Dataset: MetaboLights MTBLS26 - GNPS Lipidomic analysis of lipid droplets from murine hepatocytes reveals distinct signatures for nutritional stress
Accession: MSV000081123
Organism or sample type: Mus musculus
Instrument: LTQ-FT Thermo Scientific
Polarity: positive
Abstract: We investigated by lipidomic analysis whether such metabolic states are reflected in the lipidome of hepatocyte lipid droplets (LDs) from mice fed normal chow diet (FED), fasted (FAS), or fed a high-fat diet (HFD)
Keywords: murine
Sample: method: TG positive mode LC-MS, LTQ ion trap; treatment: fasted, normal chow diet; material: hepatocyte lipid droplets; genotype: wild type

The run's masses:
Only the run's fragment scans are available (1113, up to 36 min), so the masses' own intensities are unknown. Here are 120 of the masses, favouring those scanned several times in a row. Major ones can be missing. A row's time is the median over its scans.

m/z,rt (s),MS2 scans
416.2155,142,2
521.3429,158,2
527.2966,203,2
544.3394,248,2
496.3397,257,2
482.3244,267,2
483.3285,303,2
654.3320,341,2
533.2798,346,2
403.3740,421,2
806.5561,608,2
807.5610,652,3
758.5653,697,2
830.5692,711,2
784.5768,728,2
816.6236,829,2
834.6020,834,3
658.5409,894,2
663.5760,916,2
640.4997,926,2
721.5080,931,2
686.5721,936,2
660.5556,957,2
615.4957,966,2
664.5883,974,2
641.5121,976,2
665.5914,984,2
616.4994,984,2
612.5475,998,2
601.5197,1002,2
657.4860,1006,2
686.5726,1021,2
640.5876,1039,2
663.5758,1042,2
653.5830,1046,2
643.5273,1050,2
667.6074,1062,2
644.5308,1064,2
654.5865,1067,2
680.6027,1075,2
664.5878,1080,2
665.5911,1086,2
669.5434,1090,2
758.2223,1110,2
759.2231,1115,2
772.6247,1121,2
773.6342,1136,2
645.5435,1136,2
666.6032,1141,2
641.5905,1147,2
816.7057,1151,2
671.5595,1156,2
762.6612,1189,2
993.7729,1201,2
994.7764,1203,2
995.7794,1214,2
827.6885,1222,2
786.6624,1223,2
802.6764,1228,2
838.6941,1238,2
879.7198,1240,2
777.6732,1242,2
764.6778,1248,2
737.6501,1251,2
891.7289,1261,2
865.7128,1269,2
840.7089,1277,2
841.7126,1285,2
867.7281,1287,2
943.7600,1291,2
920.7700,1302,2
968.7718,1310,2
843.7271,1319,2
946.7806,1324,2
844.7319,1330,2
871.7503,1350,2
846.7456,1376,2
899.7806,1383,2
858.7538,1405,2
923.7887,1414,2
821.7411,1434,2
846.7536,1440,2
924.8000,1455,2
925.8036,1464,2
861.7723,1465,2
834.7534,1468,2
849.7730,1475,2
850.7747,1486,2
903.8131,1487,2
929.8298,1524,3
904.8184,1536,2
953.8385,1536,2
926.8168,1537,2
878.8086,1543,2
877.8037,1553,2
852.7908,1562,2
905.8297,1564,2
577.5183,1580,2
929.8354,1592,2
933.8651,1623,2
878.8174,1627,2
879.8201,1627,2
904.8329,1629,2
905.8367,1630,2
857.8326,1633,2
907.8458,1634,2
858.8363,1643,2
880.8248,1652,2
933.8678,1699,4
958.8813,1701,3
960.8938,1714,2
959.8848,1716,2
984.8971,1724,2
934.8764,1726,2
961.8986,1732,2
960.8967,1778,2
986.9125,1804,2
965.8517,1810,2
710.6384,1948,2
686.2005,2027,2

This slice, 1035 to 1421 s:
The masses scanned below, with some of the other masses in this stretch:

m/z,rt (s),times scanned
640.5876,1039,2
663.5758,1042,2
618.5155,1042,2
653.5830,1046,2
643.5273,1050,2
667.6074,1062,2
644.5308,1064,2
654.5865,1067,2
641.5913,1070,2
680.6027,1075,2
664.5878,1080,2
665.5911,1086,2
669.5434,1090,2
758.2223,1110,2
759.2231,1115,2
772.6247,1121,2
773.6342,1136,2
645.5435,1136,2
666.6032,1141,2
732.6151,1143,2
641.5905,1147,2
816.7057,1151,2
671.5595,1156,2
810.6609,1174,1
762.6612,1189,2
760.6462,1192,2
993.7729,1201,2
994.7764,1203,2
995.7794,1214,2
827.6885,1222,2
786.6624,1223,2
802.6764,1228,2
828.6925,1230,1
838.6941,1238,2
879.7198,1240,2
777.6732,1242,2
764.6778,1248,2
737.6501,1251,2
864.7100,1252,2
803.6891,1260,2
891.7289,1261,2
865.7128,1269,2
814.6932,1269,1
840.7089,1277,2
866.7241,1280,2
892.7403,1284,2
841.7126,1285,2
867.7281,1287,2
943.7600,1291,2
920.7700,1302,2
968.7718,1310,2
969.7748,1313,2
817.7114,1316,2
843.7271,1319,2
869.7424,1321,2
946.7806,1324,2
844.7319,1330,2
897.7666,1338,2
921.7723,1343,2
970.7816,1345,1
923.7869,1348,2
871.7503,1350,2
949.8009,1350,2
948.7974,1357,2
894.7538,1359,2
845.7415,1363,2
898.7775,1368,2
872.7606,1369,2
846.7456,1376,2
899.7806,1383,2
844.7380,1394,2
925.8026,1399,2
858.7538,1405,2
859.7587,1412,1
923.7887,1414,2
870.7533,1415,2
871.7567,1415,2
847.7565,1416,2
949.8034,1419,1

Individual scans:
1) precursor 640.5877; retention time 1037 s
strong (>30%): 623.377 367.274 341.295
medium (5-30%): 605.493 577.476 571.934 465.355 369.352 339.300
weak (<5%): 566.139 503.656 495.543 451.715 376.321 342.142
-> Best ion formula, uncertain: C39H78NO5+. Much of the strong signal is not assigned to this ion.

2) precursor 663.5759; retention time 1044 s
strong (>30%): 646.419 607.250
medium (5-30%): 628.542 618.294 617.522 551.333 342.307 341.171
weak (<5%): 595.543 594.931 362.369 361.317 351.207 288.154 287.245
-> Best ion formula, uncertain: C41H76NO5+. What was isolated is the M+1 isotope of that ion.

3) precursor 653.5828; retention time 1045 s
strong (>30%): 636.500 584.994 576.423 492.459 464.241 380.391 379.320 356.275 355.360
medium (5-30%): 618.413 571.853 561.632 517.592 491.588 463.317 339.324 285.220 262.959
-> Best ion formula, uncertain: C39H77N2O5+. Another ion of the same compound would help confirm this. Much of the strong signal is not assigned to this ion.

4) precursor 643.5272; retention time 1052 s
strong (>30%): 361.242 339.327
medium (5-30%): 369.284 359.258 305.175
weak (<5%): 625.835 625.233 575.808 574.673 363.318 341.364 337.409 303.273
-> Best ion formula, uncertain: C39H72NaO5+. Another ion of the same compound would help confirm this. Much of the strong signal is not assigned to this ion.

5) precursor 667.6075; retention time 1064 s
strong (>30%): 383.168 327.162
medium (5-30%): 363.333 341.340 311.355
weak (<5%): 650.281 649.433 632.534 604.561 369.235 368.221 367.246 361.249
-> Best ion formula, uncertain: C41H80NO5+. What was isolated is the M+1 isotope of that ion.

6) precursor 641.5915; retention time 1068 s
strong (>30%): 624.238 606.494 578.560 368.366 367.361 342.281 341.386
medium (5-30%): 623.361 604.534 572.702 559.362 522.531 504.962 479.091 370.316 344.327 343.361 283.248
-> Best ion formula, uncertain: C39H78NO5+. What was isolated is the M+1 isotope of that ion.

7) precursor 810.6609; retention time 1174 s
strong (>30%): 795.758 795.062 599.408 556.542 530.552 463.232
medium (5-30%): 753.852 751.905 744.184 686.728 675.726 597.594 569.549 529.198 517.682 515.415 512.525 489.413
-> Best ion formula, uncertain: C51H88NO6+. Much of the strong signal is not assigned to this ion.

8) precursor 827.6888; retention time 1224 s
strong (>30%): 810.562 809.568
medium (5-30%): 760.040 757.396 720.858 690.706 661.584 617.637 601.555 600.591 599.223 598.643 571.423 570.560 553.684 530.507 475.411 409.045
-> Best ion formula, uncertain: C51H91N2O6+. Another ion of the same compound would help confirm this. Much of the strong signal is not assigned to this ion.

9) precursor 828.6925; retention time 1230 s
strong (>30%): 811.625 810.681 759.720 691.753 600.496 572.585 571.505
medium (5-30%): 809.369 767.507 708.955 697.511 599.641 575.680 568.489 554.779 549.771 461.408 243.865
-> A weak lead: HexCer 42:1;O3, C48H93NO9, [M+H]+.

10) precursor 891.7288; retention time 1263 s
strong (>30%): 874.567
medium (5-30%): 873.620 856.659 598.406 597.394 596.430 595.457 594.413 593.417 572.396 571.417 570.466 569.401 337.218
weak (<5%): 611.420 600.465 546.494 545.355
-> Best ion formula, uncertain: C57H96NO6+. What was isolated is the M+1 isotope of that ion.

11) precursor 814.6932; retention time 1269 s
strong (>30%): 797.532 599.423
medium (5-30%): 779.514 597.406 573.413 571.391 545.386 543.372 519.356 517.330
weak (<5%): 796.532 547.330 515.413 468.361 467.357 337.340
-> Best ion formula, uncertain: C51H92NO6+. Much of the strong signal is not assigned to this ion.

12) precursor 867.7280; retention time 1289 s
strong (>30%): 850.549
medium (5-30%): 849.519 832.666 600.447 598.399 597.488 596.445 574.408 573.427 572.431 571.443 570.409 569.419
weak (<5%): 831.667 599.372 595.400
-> Best ion formula, uncertain: C55H96NO6+. What was isolated is the M+1 isotope of that ion.

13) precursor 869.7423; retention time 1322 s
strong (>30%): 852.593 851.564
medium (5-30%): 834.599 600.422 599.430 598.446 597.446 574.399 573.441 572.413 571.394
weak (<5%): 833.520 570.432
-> Best ion formula, uncertain: C55H98NO6+. What was isolated is the M+1 isotope of that ion.

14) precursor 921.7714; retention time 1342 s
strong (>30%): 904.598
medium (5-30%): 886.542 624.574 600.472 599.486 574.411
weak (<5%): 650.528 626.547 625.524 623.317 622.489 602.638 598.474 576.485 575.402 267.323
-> Best ion formula, uncertain: C59H102NO6+. What was isolated is the M+1 isotope of that ion.

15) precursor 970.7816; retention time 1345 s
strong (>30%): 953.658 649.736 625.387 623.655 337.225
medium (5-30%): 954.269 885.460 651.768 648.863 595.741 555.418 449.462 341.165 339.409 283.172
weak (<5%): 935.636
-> Best ion formula, uncertain: C61H105NNaO6+. Another ion of the same compound would help confirm this.

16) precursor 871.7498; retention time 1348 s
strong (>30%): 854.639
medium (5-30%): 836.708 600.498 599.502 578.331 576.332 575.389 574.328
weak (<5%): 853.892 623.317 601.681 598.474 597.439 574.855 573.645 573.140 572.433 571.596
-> Best ion formula, uncertain: C55H100NO6+. What was isolated is the M+1 isotope of that ion.

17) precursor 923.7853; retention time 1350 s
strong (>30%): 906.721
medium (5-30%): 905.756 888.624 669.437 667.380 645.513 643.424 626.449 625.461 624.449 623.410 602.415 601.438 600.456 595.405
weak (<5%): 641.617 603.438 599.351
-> Best ion formula, uncertain: C59H104NO6+. What was isolated is the M+1 isotope of that ion.

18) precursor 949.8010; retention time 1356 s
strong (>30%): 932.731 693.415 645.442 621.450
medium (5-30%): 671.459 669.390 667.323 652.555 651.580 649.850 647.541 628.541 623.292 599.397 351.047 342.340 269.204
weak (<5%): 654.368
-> Best ion formula, uncertain: C61H106NO6+. What was isolated is the M+1 isotope of that ion.

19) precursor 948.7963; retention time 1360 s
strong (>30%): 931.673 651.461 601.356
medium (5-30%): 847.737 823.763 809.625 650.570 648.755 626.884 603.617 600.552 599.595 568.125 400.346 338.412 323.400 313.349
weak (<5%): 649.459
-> Best ion formula, uncertain: C61H106NO6+. This scan alone may not settle the call. Much of the strong signal is not assigned to this ion.

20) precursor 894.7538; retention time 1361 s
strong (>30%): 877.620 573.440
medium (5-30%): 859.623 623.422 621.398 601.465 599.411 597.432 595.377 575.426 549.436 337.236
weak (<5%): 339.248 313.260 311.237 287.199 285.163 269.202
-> Best ion formula, uncertain: C57H100NO6+. Much of the strong signal is not assigned to this ion.

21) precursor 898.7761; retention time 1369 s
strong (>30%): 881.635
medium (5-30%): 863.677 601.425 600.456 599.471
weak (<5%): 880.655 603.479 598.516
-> Best ion formula, uncertain: C57H102NO6+. What was isolated is the M+2 isotope of that ion.

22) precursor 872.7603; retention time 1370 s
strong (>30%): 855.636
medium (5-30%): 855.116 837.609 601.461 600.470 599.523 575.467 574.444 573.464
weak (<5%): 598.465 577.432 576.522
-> Best ion formula, uncertain: C55H100NO6+. What was isolated is the M+2 isotope of that ion.

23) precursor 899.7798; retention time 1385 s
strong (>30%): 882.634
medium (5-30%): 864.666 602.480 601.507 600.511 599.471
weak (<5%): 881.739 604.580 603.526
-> Best ion formula, uncertain: C57H104NO6+. What was isolated is the M+1 isotope of that ion.

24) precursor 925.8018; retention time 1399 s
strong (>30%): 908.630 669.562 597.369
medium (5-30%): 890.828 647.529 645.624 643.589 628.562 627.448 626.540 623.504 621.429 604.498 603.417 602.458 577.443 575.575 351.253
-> Best ion formula, uncertain: C59H106NO6+. What was isolated is the M+1 isotope of that ion.

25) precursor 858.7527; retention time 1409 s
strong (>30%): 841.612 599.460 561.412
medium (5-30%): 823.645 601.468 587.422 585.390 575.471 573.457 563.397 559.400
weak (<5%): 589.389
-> Best ion formula, uncertain: C54H100NO6+. Much of the strong signal is not assigned to this ion.

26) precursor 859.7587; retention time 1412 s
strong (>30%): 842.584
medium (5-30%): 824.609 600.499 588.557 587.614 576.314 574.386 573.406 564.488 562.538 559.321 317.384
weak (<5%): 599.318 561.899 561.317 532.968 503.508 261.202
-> Best ion formula, uncertain: C54H100NO6+. What was isolated is the M+1 isotope of that ion.

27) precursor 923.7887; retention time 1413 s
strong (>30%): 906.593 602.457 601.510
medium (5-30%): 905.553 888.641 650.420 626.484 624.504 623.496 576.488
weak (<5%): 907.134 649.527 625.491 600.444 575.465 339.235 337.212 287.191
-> Best ion formula, uncertain: C59H104NO6+. What was isolated is the M+1 isotope of that ion.

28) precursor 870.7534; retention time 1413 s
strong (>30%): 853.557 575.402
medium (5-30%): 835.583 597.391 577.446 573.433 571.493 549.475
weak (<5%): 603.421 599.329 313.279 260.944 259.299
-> Best ion formula, uncertain: C55H100NO6+. Much of the strong signal is not assigned to this ion.

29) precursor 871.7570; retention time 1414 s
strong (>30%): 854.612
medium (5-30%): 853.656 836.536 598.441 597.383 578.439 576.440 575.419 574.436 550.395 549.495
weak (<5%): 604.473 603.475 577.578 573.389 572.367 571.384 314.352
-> Best ion formula, uncertain: C55H100NO6+. What was isolated is the M+1 isotope of that ion.

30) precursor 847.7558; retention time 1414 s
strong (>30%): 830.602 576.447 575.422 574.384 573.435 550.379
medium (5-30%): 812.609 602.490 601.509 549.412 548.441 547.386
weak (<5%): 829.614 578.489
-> Best ion formula, uncertain: C53H100NO6+. What was isolated is the M+1 isotope of that ion.

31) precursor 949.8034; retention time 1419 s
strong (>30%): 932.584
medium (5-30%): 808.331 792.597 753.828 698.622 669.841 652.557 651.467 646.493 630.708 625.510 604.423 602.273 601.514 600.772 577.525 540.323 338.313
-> Best ion formula, uncertain: C61H106NO6+. What was isolated is the M+1 isotope of that ion.

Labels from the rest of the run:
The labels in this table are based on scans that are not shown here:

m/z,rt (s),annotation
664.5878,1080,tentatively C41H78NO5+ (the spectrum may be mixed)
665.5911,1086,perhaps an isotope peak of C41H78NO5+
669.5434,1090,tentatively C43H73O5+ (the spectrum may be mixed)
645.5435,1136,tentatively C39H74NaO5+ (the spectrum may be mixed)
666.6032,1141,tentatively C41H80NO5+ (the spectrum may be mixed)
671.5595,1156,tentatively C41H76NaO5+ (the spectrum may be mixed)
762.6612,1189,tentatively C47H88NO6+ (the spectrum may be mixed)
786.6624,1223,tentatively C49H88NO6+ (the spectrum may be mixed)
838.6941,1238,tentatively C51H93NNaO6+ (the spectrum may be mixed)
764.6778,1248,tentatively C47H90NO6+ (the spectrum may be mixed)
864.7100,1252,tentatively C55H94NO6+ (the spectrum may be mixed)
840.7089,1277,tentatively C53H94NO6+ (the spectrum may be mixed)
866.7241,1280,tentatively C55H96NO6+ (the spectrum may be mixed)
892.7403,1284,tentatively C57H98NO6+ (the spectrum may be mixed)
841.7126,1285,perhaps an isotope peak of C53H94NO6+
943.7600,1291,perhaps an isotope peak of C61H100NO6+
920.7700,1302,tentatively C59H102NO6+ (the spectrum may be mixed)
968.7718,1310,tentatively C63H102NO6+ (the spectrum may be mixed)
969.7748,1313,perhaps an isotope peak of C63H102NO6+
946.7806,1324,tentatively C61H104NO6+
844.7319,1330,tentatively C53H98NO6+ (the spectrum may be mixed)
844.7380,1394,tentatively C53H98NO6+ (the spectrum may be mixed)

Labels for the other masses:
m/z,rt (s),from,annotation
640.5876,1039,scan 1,tentatively C39H78NO5+ (the spectrum may be mixed)
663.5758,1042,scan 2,perhaps an isotope peak of C41H76NO5+
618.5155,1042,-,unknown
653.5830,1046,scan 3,tentatively C39H77N2O5+ (the spectrum may be mixed)
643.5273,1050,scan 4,tentatively C39H72NaO5+ (the spectrum may be mixed)
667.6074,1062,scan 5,perhaps an isotope peak of C41H80NO5+
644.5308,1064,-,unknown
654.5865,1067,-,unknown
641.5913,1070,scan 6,perhaps an isotope peak of C39H78NO5+
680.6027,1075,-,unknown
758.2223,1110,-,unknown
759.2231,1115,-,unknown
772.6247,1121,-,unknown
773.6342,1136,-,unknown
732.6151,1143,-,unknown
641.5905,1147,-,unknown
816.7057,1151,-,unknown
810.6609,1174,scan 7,tentatively C51H88NO6+ (the spectrum may be mixed)
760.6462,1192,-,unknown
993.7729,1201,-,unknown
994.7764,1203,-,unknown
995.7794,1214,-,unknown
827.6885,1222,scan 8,tentatively C51H91N2O6+ (the spectrum may be mixed)
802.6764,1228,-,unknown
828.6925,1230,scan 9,"tentatively HexCer 42:1;O3, C48H93NO9 [M+H]+"
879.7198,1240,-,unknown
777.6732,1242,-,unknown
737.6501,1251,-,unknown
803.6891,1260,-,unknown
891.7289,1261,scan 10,perhaps an isotope peak of C57H96NO6+
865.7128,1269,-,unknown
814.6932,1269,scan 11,tentatively C51H92NO6+ (the spectrum may be mixed)
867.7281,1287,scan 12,perhaps an isotope peak of C55H96NO6+
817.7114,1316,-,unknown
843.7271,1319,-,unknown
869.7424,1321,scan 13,perhaps an isotope peak of C55H98NO6+
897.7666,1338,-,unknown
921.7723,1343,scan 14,perhaps an isotope peak of C59H102NO6+
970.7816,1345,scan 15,tentatively C61H105NNaO6+
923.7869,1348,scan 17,perhaps an isotope peak of C59H104NO6+
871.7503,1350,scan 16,perhaps an isotope peak of C55H100NO6+
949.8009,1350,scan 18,perhaps an isotope peak of C61H106NO6+
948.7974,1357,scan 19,tentatively C61H106NO6+ (the spectrum may be mixed)
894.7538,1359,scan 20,tentatively C57H100NO6+ (the spectrum may be mixed)
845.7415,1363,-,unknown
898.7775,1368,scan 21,perhaps an isotope peak of C57H102NO6+
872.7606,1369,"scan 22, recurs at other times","perhaps an isotope peak of C55H100NO6+ (perhaps background, or a peak's tail)"
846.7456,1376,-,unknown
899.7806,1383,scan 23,perhaps an isotope peak of C57H104NO6+
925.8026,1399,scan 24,perhaps an isotope peak of C59H106NO6+
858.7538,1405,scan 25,tentatively C54H100NO6+ (the spectrum may be mixed)
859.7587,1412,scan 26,perhaps an isotope peak of C54H100NO6+
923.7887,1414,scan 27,perhaps an isotope peak of C59H104NO6+
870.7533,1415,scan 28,tentatively C55H100NO6+ (the spectrum may be mixed)
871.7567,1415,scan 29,perhaps an isotope peak of C55H100NO6+
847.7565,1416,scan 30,perhaps an isotope peak of C53H100NO6+
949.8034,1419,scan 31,perhaps an isotope peak of C61H106NO6+